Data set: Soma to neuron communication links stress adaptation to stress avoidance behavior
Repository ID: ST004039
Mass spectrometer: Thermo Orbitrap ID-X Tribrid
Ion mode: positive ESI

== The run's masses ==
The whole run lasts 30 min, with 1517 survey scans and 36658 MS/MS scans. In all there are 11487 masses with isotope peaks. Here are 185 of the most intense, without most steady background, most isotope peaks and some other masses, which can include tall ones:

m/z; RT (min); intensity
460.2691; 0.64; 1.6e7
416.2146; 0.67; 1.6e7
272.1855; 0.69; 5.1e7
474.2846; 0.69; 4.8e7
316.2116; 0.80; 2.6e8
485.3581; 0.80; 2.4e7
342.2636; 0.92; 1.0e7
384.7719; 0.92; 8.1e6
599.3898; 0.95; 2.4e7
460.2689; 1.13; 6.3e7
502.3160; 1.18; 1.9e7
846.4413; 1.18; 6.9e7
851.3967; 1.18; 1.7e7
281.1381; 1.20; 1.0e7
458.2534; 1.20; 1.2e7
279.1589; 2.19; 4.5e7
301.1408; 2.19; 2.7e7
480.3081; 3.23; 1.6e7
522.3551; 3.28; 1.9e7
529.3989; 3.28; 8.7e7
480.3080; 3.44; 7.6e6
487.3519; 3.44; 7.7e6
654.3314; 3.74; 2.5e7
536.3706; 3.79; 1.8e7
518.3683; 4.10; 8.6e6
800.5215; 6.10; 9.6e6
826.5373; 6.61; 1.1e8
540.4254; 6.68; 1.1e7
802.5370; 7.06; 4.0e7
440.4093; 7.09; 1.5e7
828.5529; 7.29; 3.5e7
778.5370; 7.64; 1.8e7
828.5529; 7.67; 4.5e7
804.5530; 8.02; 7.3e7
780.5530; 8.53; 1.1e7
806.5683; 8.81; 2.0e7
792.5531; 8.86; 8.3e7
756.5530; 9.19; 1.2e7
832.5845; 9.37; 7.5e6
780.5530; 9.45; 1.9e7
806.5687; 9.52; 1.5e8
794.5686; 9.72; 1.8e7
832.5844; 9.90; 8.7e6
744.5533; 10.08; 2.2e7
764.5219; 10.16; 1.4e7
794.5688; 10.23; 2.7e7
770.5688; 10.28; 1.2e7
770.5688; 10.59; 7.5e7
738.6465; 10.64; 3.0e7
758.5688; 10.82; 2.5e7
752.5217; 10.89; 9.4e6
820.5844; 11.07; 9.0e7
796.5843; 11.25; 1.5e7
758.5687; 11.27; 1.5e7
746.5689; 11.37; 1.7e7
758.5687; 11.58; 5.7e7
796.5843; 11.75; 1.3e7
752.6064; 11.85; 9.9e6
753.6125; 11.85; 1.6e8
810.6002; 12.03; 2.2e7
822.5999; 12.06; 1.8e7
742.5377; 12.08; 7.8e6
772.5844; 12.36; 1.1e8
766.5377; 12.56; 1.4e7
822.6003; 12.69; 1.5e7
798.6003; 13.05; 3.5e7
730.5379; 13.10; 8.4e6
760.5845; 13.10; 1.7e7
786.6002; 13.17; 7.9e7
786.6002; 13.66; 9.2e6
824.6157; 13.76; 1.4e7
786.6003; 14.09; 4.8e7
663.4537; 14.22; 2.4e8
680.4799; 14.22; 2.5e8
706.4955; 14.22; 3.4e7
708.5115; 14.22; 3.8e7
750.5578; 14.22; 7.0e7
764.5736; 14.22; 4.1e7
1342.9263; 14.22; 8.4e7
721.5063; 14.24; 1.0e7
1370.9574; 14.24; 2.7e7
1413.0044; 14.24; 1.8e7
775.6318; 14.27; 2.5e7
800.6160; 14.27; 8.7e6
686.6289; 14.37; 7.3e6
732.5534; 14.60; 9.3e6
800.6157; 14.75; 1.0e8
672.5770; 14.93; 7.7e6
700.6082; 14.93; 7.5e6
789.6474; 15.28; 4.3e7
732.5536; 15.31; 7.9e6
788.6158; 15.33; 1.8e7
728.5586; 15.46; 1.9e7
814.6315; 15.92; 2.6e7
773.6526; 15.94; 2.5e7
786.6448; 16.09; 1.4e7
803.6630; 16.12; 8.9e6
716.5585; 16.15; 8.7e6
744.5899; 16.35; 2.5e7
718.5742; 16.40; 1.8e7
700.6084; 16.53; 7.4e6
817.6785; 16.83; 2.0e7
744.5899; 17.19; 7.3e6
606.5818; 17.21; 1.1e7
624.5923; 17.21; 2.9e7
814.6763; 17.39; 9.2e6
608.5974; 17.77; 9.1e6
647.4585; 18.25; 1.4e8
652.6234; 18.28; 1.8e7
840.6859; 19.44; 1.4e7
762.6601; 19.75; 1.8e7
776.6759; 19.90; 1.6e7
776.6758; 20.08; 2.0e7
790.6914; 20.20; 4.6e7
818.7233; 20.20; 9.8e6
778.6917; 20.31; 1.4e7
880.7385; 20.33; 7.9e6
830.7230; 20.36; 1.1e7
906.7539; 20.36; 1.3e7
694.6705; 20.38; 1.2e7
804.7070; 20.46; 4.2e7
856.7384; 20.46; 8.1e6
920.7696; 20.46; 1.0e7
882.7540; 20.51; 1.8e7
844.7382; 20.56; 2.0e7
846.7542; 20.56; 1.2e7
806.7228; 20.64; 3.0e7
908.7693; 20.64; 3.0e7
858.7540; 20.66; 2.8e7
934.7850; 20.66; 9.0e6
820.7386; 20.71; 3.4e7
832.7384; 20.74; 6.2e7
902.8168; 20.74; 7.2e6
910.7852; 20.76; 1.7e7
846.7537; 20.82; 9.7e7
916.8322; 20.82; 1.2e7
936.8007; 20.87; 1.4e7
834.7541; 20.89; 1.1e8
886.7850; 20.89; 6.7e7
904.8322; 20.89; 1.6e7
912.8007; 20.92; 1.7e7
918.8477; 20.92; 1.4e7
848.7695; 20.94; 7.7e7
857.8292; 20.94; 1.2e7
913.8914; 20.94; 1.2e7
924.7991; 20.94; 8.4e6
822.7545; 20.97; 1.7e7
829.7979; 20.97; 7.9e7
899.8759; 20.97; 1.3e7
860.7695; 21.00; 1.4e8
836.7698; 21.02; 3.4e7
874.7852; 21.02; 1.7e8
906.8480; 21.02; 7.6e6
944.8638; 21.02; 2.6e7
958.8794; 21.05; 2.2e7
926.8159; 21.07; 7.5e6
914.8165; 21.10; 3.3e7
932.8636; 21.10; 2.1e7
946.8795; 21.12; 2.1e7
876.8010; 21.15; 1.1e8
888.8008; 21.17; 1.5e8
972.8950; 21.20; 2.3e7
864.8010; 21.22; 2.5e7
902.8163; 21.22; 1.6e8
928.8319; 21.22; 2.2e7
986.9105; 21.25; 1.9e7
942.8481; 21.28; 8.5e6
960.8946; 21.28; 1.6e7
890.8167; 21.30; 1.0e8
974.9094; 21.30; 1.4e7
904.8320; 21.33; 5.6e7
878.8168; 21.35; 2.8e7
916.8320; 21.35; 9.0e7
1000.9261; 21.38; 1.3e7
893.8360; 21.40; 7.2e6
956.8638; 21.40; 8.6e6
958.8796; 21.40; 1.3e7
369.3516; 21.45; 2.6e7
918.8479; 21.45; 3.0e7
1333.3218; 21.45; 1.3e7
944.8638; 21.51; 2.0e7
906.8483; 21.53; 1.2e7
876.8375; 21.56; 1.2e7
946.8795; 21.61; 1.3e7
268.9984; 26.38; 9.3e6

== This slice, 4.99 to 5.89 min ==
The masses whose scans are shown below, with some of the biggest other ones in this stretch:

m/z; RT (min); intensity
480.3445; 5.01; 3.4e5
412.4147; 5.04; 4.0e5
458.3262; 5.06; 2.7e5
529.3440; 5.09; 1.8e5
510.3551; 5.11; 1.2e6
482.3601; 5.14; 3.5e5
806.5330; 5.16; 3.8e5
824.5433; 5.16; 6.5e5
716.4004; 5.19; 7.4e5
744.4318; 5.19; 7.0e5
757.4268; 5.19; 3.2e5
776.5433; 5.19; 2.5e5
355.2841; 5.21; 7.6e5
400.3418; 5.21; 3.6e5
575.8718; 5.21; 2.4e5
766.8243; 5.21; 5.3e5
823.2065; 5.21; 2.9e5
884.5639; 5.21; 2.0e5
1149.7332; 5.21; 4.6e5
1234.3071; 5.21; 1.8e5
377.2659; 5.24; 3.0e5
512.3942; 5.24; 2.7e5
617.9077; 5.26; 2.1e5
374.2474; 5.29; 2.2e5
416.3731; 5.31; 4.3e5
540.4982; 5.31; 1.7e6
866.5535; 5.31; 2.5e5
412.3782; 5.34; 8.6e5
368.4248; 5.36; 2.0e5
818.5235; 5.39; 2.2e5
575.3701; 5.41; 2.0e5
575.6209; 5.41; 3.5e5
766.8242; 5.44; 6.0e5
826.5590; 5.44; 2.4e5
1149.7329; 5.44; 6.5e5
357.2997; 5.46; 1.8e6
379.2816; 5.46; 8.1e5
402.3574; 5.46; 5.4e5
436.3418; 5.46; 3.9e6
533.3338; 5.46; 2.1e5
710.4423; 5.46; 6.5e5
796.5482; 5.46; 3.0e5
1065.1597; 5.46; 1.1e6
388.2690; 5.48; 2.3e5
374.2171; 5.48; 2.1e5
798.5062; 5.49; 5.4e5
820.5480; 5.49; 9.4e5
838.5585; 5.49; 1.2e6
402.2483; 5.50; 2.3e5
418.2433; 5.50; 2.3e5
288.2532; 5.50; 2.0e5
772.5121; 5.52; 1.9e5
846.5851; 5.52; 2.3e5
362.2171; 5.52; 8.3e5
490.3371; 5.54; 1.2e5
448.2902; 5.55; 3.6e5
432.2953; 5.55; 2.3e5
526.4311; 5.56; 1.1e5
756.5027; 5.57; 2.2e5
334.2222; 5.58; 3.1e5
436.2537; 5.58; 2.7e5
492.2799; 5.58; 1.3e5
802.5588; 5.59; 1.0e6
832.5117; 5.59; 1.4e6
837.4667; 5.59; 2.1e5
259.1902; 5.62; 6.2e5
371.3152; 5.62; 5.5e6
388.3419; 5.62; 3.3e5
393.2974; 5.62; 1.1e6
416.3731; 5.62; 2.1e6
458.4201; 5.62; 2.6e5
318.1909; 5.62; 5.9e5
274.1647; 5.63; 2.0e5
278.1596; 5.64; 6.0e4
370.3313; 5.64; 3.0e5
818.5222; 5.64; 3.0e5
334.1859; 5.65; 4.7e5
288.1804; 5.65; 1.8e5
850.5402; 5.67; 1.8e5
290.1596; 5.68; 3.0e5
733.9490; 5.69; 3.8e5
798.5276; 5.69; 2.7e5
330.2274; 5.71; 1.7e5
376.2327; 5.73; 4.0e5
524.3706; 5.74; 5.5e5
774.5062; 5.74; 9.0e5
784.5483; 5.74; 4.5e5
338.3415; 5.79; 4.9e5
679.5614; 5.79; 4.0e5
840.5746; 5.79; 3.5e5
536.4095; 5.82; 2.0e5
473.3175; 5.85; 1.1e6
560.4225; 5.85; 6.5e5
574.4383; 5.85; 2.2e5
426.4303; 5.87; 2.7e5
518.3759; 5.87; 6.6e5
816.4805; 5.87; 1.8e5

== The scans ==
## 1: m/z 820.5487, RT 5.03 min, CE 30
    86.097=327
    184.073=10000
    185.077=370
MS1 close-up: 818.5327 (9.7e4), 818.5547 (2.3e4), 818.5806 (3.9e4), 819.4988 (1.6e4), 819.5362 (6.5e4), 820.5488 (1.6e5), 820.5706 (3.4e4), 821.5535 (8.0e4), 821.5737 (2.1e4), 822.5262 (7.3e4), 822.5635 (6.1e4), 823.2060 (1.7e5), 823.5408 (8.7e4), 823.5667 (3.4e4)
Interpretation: Likely the lipid PC 38:7;O (C46H78NO9P, [M+H]+). Estimated probability 0.89.
Fragment ions: 184.073 C5H15NO4P+

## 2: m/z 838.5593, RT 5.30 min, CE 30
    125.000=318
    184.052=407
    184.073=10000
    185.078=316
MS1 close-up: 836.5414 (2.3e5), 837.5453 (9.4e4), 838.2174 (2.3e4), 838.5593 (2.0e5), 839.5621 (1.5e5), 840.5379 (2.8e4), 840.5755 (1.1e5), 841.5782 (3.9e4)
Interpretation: Ion formula C46H81NO10P+; adduct and structure open. Estimated probability 0.97. Class: Glycerophospholipids.
Fragment ions: 184.073 C5H15NO4P+

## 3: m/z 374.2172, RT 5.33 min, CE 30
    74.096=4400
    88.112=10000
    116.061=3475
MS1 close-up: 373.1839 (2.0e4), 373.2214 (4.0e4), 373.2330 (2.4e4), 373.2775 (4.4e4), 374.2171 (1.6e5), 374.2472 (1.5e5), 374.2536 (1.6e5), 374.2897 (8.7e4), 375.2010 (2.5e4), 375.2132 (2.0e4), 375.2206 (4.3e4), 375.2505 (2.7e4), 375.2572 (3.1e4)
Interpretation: Best ion formula, uncertain: C18H32NO7+. This scan alone may not settle the call. Estimated probability 0.69. The spectrum may be mixed.
Fragment ions: 74.096 C4H12N+; 88.112 C5H14N+; 116.061 C9H8+•

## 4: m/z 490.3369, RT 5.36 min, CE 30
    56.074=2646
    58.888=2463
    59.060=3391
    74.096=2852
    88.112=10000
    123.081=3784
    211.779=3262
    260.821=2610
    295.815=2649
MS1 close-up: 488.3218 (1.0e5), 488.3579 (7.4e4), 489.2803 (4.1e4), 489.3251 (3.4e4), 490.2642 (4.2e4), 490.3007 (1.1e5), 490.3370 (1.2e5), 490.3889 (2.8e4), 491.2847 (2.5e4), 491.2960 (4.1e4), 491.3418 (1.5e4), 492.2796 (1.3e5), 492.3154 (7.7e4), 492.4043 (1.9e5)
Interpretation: Low-mass fragments fit 88.112 C5H14N+, 74.096 C4H12N+, 59.060 C2H7N2+. The spectrum may be mixed.

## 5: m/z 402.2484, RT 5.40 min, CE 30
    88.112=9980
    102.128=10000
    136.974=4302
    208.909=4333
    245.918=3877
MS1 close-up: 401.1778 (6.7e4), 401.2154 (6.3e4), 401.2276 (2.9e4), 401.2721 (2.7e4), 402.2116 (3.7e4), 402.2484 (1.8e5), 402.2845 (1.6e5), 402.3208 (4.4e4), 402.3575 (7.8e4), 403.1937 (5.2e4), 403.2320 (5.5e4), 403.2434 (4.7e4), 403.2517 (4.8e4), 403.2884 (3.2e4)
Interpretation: Best ion formula, uncertain: C20H36NO7+. This ion alone may not settle the call. Estimated probability 0.60. The spectrum may be mixed.
Fragment ions: 88.112 C5H14N+; 102.128 C6H16N+

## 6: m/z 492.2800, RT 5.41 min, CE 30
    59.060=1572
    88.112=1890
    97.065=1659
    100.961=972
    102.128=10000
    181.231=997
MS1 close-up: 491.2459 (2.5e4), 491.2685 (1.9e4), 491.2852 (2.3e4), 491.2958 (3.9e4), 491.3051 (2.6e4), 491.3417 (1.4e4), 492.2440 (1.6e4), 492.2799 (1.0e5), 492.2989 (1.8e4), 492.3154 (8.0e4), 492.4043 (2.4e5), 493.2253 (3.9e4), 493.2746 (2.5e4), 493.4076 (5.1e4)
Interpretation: Low-mass fragments fit 102.128 C6H16N+, 97.065 C6H9O+, 88.112 C5H14N+, 59.060 C2H7N2+. The spectrum may be mixed.

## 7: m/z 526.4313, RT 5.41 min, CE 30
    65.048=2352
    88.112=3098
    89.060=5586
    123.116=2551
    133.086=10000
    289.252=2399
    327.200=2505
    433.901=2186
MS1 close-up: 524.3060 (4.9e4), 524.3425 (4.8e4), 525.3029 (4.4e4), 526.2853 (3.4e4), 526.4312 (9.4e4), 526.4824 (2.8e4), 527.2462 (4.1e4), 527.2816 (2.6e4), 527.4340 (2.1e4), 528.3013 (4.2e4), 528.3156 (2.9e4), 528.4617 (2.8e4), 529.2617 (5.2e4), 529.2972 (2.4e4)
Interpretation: Best ion formula, uncertain: C27H60NO8+. Estimated probability 0.52.
Fragment ions: 123.116 C9H15+; 289.252 C20H33O+; 327.200 C14H31O8+

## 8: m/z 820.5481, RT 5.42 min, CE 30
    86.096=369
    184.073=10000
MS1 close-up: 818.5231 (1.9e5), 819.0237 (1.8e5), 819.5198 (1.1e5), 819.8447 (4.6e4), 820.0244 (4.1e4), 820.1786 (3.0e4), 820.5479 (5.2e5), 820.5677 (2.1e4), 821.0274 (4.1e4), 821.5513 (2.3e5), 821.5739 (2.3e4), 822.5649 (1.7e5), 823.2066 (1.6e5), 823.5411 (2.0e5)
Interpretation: Likely the lipid PC 38:7;O (C46H78NO9P, [M+H]+). Estimated probability 0.89.
Fragment ions: 184.073 C5H15NO4P+

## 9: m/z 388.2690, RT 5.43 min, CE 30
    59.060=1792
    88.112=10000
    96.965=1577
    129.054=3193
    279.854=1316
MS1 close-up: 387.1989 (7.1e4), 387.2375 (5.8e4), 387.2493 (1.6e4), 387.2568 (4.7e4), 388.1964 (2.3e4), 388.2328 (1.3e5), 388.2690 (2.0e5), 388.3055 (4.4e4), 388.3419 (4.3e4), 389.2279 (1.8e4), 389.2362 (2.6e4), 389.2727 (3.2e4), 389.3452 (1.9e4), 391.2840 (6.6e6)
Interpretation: Best ion formula, uncertain: C20H38NO6+. This scan alone may not settle the call. Estimated probability 0.80. The spectrum may be mixed.
Fragment ions: 129.054 C6H9O3+

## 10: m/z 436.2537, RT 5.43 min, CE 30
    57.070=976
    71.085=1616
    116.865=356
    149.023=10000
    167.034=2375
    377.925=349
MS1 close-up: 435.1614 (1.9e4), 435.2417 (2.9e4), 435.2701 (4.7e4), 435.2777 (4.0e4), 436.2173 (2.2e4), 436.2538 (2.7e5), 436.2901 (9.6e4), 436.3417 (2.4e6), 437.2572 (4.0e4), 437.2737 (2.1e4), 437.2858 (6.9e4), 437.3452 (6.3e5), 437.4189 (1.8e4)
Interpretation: Low-mass fragments fit 71.085 C5H11+, 57.070 C4H9+. The spectrum may be mixed.

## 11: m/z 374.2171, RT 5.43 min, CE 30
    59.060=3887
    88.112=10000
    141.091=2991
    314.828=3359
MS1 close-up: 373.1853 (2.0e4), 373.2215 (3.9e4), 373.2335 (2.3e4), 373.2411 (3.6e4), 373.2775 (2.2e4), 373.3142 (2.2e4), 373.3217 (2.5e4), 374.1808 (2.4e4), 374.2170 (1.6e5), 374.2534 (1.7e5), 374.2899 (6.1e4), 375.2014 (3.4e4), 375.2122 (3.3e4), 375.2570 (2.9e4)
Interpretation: Best ion formula, uncertain: C18H32NO7+. This scan alone may not settle the call. Estimated probability 0.83. The spectrum may be mixed.
Fragment ions: 88.112 C5H14N+; 141.091 C8H13O2+

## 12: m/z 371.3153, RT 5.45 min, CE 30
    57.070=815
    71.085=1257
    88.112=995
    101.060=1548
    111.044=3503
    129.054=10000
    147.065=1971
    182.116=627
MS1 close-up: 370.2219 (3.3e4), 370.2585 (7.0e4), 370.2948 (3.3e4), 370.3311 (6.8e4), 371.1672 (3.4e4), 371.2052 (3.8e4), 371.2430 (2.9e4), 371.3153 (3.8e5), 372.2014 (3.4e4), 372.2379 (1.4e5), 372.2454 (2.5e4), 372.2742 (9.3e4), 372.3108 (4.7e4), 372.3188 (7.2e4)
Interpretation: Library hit: Di(2-ethylhexyl) adipate; C22H42O4; [M+H]+; CCCCC(CC)COC(=O)CCCCC(=O)OCC(CC)CCCC.
Fragment ions: 57.070 C4H9+ (piece *CCCC); 71.085 C5H11+; 101.060 C5H9O2+; 111.044 C6H7O2+; 129.054 C6H9O3+; 147.065 C6H11O4+

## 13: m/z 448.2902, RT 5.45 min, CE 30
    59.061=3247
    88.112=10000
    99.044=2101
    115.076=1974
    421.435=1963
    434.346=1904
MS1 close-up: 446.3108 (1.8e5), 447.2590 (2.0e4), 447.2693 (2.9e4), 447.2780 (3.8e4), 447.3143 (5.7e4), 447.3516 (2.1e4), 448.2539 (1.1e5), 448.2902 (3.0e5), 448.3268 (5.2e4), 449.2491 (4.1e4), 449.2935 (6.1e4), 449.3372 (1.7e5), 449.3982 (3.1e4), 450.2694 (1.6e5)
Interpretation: Low-mass fragments fit 99.044 C5H7O2+, 88.112 C5H14N+, 59.061 C2H7N2+.

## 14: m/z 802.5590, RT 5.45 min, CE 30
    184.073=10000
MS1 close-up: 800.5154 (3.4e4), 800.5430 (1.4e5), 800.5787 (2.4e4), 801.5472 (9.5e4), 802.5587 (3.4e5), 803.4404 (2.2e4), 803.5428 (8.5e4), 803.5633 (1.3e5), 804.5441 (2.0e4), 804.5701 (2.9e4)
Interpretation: Best ion formula, uncertain: C43H81NO10P+.
Fragment ions: 184.073 C5H15NO4P+

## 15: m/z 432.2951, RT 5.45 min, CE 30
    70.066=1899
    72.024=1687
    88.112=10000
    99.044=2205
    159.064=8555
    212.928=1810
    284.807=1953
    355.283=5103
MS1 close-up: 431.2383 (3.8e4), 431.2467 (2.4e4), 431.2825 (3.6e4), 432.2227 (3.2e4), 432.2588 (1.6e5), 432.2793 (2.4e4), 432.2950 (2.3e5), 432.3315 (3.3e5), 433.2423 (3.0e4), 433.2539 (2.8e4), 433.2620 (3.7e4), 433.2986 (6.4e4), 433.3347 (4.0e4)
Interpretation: Best ion formula, uncertain: C22H42NO7+. This scan alone may not settle the call. Estimated probability 0.71. The spectrum may be mixed.
Fragment ions: 70.066 C4H8N+; 88.112 C5H14N+; 99.044 C5H7O2+; 159.064 C7H11O4+; 355.283 C21H39O4+ (CH3NO3 lost)

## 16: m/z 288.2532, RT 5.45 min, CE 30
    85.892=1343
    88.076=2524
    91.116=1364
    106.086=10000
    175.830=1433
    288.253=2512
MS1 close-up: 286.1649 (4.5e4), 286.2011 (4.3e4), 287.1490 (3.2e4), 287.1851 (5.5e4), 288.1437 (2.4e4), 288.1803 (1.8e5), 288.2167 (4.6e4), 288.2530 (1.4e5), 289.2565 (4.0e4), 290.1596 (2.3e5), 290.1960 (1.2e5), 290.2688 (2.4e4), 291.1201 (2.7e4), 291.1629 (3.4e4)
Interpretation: [M+H]+ of C16H33NO3; a weak lead is Lauryl diethanolamide, CCCCCCCCCCCC(=O)N(CCO)CCO or something close to it. Estimated probability 0.54. The spectrum may be mixed.
Fragment ions: 88.076 C4H10NO+; 106.086 C4H12NO2+; 288.253 precursor
Candidates for C16H33NO3 [M+H]+, with the chance of each: Lauryl diethanolamide, CCCCCCCCCCCC(=O)N(CCO)CCO: 32%; something else: 68%

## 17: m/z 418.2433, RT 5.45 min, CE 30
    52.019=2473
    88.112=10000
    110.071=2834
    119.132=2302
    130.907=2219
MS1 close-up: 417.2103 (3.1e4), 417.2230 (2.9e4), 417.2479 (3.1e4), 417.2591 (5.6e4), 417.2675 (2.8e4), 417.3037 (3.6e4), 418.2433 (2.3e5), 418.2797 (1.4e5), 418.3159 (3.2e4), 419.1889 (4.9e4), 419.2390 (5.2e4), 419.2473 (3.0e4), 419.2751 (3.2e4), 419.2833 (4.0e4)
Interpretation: Low-mass fragments fit 110.071 C5H8N3+, 88.112 C5H14N+. Possible markers: 110.071 (histidine immonium).

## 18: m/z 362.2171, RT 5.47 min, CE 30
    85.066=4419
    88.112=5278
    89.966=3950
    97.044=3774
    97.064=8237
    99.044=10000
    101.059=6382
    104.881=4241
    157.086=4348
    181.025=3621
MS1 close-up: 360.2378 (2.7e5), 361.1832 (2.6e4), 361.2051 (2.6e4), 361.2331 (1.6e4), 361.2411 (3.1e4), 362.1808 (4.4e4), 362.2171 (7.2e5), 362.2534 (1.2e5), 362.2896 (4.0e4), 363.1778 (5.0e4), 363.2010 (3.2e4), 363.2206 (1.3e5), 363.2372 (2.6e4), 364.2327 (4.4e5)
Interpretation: Best ion formula, uncertain: C17H32NO7+. This scan alone may not settle the call. Estimated probability 0.85.
Fragment ions: 97.064 C6H9O+; 99.044 C5H7O2+; 101.059 C5H9O2+; 157.086 C8H13O3+

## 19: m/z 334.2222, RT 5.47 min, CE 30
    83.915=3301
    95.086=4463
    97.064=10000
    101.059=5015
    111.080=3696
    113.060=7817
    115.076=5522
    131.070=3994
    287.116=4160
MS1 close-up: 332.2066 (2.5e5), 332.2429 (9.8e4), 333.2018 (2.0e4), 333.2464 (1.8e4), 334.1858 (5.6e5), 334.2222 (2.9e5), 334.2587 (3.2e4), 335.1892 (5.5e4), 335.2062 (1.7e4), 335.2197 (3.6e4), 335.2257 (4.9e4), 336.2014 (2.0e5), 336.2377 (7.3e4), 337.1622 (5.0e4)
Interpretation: Ion C16H32NO6+, likely [M+NH4]+ of C16H28O6; structure open. Estimated probability 0.74. The spectrum may be mixed.
Fragment ions: 95.086 C7H11+; 97.064 C6H9O+; 101.059 C5H9O2+; 111.080 C7H11O+; 113.060 C6H9O2+; 115.076 C6H11O2+; 131.070 C6H11O3+

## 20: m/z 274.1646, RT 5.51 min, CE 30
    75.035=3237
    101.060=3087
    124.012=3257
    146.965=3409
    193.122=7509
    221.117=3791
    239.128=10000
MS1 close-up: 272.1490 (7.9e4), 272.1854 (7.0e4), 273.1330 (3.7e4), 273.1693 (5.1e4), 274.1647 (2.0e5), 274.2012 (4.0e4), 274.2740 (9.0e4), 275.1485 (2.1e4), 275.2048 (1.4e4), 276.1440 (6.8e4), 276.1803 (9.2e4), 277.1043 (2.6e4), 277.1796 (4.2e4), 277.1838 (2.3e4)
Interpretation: Ion C13H24NO5+, likely [M+NH4]+ of C13H20O5; structure open. Estimated probability 0.90.
Fragment ions: 101.060 C5H9O2+; 193.122 C12H17O2+; 221.117 C13H17O3+ (2 H2O + NH3 lost); 239.128 C13H19O4+ (H2O + NH3 lost)

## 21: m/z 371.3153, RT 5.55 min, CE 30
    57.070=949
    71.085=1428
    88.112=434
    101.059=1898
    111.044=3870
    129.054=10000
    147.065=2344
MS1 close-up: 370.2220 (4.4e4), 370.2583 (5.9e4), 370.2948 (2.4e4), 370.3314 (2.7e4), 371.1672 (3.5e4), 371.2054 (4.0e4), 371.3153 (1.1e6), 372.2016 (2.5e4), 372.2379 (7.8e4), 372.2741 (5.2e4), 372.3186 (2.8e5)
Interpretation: [M+H]+ of Di(2-ethylhexyl) adipate (C22H42O4); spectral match. CCCCC(CC)COC(=O)CCCCC(=O)OCC(CC)CCCC.
Fragment ions: 57.070 C4H9+ (piece *CCCC); 71.085 C5H11+; 101.059 C5H9O2+; 111.044 C6H7O2+; 129.054 C6H9O3+; 147.065 C6H11O4+

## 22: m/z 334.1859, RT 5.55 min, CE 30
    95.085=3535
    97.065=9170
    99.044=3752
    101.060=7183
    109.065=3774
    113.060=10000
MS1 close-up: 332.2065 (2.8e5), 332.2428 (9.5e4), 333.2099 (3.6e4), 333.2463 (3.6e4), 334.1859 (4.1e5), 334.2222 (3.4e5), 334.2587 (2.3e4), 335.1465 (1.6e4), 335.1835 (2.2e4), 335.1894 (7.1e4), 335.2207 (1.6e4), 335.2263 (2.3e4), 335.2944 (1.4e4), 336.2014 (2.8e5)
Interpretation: Ion formula C15H28NO7+; adduct and structure open. Estimated probability 0.97.
Fragment ions: 95.085 C7H11+; 97.065 C6H9O+; 99.044 C5H7O2+; 101.060 C5H9O2+; 109.065 C7H9O+; 113.060 C6H9O2+

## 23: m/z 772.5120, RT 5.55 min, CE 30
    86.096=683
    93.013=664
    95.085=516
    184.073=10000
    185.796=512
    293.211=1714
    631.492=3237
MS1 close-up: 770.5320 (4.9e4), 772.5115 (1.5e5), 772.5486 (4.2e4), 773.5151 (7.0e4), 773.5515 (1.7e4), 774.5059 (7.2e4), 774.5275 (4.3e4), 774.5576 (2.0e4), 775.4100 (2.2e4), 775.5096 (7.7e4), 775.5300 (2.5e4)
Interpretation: Ion formula C41H75NO10P+; adduct and structure open. Estimated probability 0.99.
Fragment ions: 86.096 C5H12N+; 95.085 C7H11+; 184.073 C5H15NO4P+; 293.211 C18H29O3+; 631.492 C39H67O6+

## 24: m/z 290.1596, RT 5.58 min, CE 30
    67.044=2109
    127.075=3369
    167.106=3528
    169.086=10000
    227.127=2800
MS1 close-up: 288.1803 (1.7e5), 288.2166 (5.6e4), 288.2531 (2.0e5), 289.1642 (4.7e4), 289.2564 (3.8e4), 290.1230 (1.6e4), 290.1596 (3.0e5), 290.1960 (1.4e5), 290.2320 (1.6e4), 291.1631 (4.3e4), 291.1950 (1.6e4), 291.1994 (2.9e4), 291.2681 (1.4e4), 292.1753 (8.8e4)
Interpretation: Ion formula C13H24NO6+; adduct and structure open. Estimated probability 0.93.
Fragment ions: 127.075 C7H11O2+; 167.106 C10H15O2+; 169.086 C9H13O3+; 227.127 C12H19O4+ (CH5NO2 lost)
Candidates for C13H23NO6 [M+H]+, with the chance of each: diethyl 2-[(2S)-4-methyl-1-nitropentan-2-yl]propanedioate, CCOC(=O)C(C(=O)OCC)C(CC(C)C)C[N+](=O)[O-]: 26%; something else: 74%

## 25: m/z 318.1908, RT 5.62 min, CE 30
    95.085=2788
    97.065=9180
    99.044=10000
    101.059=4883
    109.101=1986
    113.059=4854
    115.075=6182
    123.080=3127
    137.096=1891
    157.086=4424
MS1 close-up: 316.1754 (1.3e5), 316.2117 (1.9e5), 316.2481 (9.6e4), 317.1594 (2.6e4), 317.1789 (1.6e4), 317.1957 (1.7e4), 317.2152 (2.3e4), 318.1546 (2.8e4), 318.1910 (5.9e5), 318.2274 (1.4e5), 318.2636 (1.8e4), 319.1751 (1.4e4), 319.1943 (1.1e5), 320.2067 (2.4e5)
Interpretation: Ion formula C15H28NO6+; adduct and structure open. Estimated probability 0.94.
Fragment ions: 95.085 C7H11+; 97.065 C6H9O+; 99.044 C5H7O2+; 101.059 C5H9O2+; 109.101 C8H13+; 113.059 C6H9O2+; 115.075 C6H11O2+; 123.080 C8H11O+; 137.096 C9H13O+; 157.086 C8H13O3+

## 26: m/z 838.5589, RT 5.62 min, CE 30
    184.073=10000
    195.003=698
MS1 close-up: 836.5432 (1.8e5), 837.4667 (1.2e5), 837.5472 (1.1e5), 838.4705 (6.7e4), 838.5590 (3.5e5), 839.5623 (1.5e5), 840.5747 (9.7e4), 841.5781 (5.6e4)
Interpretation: Ion formula C46H81NO10P+; adduct and structure open. Estimated probability 0.97.
Fragment ions: 184.073 C5H15NO4P+

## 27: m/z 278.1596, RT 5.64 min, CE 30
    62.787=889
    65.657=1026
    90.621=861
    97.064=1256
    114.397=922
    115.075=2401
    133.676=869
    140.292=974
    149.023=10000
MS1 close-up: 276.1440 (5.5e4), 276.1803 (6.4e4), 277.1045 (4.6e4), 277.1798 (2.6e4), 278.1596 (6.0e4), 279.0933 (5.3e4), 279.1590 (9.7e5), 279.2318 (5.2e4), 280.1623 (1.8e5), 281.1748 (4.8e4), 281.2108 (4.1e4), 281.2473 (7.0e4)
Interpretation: Best ion formula, uncertain: C12H24NO6+. The call may need more than this one scan. Estimated probability 0.74.
Fragment ions: 97.064 C6H9O+; 115.075 C6H11O2+; 149.023 C8H5O3+

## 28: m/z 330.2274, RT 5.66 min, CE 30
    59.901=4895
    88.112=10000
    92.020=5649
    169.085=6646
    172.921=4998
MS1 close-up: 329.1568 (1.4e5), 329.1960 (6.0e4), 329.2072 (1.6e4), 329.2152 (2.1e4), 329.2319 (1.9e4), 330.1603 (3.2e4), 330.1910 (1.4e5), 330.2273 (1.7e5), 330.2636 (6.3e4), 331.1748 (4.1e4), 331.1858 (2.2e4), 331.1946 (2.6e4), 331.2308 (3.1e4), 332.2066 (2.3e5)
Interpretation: Ion formula C17H32NO5+; adduct and structure open. Estimated probability 0.99.
Fragment ions: 88.112 C5H14N+; 169.085 C9H13O3+

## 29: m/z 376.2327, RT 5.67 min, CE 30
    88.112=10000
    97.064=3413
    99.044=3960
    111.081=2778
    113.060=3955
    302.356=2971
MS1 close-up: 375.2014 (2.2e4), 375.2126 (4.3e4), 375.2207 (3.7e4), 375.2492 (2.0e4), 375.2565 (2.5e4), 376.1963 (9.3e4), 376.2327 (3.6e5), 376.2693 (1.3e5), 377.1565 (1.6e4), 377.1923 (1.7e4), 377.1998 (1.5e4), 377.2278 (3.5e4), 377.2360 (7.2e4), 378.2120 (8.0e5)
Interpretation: Best ion formula, uncertain: C18H34NO7+. Estimated probability 0.67.
Fragment ions: 88.112 C5H14N+; 97.064 C6H9O+; 99.044 C5H7O2+; 111.081 C7H11O+; 113.060 C6H9O2+

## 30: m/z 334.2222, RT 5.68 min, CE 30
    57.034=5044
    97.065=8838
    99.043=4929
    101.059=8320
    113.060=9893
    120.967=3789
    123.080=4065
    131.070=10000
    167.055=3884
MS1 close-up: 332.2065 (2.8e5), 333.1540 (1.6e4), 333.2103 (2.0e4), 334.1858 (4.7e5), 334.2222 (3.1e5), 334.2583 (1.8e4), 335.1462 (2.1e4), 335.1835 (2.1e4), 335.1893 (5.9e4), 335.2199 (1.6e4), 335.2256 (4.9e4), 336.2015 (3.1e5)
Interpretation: Ion formula C16H32NO6+; adduct and structure open. Estimated probability 0.95.
Fragment ions: 57.034 C3H5O+; 97.065 C6H9O+; 99.043 C5H7O2+; 101.059 C5H9O2+; 113.060 C6H9O2+; 123.080 C8H11O+; 131.070 C6H11O3+; 167.055 C5H11O6+

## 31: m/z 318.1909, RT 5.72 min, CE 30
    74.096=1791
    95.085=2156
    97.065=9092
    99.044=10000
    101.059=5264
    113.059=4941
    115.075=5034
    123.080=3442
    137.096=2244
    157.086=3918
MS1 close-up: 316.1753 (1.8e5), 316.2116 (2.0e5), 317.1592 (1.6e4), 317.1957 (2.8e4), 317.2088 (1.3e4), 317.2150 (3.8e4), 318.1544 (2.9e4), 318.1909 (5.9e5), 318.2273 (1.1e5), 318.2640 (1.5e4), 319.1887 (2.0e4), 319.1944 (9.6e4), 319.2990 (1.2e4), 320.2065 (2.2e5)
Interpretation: Ion formula C15H28NO6+; adduct and structure open. Estimated probability 0.94.
Fragment ions: 95.085 C7H11+; 97.065 C6H9O+; 99.044 C5H7O2+; 101.059 C5H9O2+; 113.059 C6H9O2+; 115.075 C6H11O2+; 123.080 C8H11O+; 137.096 C9H13O+; 157.086 C8H13O3+

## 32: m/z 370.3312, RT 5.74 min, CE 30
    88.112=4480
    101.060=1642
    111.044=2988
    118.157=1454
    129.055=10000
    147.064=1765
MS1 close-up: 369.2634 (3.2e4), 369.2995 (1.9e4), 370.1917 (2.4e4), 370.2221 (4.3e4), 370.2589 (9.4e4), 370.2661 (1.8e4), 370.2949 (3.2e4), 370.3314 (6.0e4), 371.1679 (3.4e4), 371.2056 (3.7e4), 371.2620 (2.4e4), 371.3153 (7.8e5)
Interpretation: Ion formula C22H44NO3+; adduct and structure open. Estimated probability 0.98.
Fragment ions: 88.112 C5H14N+; 101.060 C5H9O2+; 111.044 C6H7O2+; 129.055 C6H9O3+

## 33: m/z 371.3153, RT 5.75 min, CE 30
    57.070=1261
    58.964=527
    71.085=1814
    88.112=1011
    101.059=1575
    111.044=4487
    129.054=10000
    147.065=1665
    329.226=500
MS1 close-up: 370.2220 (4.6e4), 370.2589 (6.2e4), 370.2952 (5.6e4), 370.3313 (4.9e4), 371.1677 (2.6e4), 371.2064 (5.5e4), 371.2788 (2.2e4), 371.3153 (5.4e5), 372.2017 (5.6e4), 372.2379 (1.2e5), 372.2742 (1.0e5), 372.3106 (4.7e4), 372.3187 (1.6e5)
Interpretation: Neutral formula C22H42O4 ([M+H]+); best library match Di(2-ethylhexyl) adipate, SMILES CCCCC(CC)COC(=O)CCCCC(=O)OCC(CC)CCCC.
Fragment ions: 57.070 C4H9+ (piece *CCCC); 71.085 C5H11+; 101.059 C5H9O2+; 111.044 C6H7O2+; 129.054 C6H9O3+; 147.065 C6H11O4+

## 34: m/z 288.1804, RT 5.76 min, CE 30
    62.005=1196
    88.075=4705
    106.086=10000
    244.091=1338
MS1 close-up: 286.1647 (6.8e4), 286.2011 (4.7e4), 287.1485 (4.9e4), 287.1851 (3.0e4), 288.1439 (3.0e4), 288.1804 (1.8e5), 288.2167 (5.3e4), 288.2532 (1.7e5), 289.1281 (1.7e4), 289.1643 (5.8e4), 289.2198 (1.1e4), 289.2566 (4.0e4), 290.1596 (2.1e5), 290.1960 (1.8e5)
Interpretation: Ion formula C14H26NO5+; adduct and structure open. Estimated probability 0.93.
Fragment ions: 88.075 C4H10NO+; 106.086 C4H12NO2+

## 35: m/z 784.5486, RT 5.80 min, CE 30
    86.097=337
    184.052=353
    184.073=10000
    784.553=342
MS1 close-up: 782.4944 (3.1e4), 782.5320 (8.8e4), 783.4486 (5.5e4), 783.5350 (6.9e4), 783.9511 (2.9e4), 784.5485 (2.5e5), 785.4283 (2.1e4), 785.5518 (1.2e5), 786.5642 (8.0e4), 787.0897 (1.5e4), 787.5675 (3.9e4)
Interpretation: Best ion formula, uncertain: C43H79NO9P+.
Fragment ions: 184.073 C5H15NO4P+; 784.553 precursor

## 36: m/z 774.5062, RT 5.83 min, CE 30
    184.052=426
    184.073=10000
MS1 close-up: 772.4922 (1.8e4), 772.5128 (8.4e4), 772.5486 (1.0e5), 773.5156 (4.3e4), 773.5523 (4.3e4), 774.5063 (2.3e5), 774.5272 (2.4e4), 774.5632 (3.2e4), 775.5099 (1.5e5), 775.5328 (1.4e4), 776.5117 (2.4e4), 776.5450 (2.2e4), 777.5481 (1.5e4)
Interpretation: Level 3: PC 36:8 | C44H72NO8P | [M+H]+.
Fragment ions: 184.073 C5H15NO4P+

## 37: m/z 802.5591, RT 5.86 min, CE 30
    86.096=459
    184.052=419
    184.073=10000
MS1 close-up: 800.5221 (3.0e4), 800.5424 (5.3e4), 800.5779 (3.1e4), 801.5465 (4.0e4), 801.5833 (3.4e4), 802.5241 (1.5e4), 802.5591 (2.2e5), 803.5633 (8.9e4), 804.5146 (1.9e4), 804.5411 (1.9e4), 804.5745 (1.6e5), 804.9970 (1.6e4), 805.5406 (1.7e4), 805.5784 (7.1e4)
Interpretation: Ion formula C43H81NO10P+; adduct and structure open. Estimated probability 0.97.
Fragment ions: 86.096 C5H12N+; 184.073 C5H15NO4P+

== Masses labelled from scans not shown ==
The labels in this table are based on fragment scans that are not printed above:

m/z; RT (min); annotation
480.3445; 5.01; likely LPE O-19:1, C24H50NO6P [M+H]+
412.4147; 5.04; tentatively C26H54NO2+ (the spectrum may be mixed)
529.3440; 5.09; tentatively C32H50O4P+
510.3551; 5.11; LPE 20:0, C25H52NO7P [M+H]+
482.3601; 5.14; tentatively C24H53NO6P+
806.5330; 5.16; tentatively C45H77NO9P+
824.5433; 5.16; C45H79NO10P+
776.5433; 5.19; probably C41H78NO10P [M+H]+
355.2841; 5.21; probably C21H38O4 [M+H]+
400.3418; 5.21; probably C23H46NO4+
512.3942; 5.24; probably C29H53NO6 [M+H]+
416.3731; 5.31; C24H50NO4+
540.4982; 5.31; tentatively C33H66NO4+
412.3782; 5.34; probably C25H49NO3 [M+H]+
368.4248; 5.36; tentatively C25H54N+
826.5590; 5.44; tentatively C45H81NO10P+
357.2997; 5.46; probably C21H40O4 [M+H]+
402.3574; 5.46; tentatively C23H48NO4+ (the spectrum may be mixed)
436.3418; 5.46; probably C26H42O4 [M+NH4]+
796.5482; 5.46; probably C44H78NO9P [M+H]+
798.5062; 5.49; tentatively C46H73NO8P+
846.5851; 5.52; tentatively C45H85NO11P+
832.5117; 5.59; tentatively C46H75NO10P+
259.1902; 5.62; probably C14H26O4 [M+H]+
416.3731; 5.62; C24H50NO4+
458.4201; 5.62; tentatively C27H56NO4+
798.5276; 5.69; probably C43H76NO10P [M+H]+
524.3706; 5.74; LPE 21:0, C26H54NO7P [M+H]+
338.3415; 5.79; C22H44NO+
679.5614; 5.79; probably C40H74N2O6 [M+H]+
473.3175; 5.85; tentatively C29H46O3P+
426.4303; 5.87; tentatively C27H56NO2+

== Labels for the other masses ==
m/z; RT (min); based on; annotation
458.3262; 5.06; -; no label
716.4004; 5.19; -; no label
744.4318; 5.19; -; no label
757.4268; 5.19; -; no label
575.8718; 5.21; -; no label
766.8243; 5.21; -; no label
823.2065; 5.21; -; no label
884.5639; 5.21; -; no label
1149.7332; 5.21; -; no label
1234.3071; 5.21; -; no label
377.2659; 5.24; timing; probably [M+Na]+ of the molecule that gives 355.2841 (C21H38O4)
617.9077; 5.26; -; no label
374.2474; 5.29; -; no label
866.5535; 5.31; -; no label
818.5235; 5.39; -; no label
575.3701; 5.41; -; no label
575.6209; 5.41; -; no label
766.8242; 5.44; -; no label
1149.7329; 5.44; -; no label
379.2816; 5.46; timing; probably [M+Na]+ of the molecule that gives 357.2997 (C21H40O4)
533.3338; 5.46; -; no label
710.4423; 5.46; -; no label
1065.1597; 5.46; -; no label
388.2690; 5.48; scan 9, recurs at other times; tentatively C20H38NO6+ (the spectrum may be mixed) (perhaps background, or a peak's tail)
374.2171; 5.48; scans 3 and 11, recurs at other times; tentatively C18H32NO7+ (the spectrum may be mixed) (perhaps background, or a peak's tail)
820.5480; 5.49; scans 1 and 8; likely PC 38:7;O, C46H78NO9P [M+H]+
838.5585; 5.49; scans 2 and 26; C46H81NO10P+
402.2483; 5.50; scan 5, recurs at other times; tentatively C20H36NO7+ (the spectrum may be mixed) (perhaps background, or a peak's tail)
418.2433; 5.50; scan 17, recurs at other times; no label (perhaps background, or a peak's tail)
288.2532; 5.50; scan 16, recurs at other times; tentatively Lauryl diethanolamide or an isomer, C16H33NO3 [M+H]+ (the spectrum may be mixed), usually a lab contaminant (perhaps background, or a peak's tail)
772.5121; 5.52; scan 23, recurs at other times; C41H75NO10P+ (perhaps background, or a peak's tail)
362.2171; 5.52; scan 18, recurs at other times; tentatively C17H32NO7+ (perhaps background, or a peak's tail)
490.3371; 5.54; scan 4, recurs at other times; no label (perhaps background, or a peak's tail)
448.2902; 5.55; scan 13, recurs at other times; no label (perhaps background, or a peak's tail)
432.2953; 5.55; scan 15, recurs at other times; tentatively C22H42NO7+ (the spectrum may be mixed) (perhaps background, or a peak's tail)
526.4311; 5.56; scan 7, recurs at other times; tentatively C27H60NO8+ (perhaps background, or a peak's tail)
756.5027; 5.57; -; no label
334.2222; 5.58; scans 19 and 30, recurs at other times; probably C16H28O6 [M+NH4]+ (the spectrum may be mixed) (perhaps background, or a peak's tail)
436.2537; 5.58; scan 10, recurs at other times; no label (perhaps background, or a peak's tail)
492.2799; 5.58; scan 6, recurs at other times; no label (perhaps background, or a peak's tail)
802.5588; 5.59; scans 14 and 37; tentatively C43H81NO10P+
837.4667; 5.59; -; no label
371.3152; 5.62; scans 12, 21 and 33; putatively Di(2-ethylhexyl) adipate, C22H42O4 [M+H]+, usually a lab contaminant
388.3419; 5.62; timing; probably [M+NH4]+ of the molecule that gives 371.3152 (putatively Di(2-ethylhexyl) adipate), usually a lab contaminant
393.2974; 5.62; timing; probably [M+Na]+ of the molecule that gives 371.3152 (putatively Di(2-ethylhexyl) adipate), usually a lab contaminant
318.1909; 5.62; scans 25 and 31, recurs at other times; C15H28NO6+ (perhaps background, or a peak's tail)
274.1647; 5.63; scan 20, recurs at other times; probably C13H20O5 [M+NH4]+ (perhaps background, or a peak's tail)
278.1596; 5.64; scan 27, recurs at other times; tentatively C12H24NO6+ (perhaps background, or a peak's tail)
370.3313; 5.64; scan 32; C22H44NO3+
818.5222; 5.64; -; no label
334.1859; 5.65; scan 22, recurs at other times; C15H28NO7+ (perhaps background, or a peak's tail)
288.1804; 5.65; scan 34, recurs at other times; C14H26NO5+ (perhaps background, or a peak's tail)
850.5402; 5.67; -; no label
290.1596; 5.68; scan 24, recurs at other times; C13H24NO6+ (perhaps background, or a peak's tail)
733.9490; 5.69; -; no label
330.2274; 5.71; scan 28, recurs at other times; C17H32NO5+ (perhaps background, or a peak's tail)
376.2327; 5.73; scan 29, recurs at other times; tentatively C18H34NO7+ (perhaps background, or a peak's tail)
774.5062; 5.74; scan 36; PC 36:8, C44H72NO8P [M+H]+
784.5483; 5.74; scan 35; tentatively C43H79NO9P+
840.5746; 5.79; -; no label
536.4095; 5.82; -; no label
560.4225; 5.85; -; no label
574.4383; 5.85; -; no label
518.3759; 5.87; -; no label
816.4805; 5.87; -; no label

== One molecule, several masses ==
- At 5.21 min, 2 masses probably come from one molecule, C21H38O4: 355.2841 [M+H]+ and 377.2659 [M+Na]+.
- At 5.46 min, 2 masses probably come from one molecule, C21H40O4: 357.2997 [M+H]+ and 379.2816 [M+Na]+.
- At 5.62 min, 3 masses probably come from one molecule, putatively Di(2-ethylhexyl) adipate (C22H42O4), usually a lab contaminant: 371.3152 [M+H]+, 393.2974 [M+Na]+ and 388.3419 [M+NH4]+.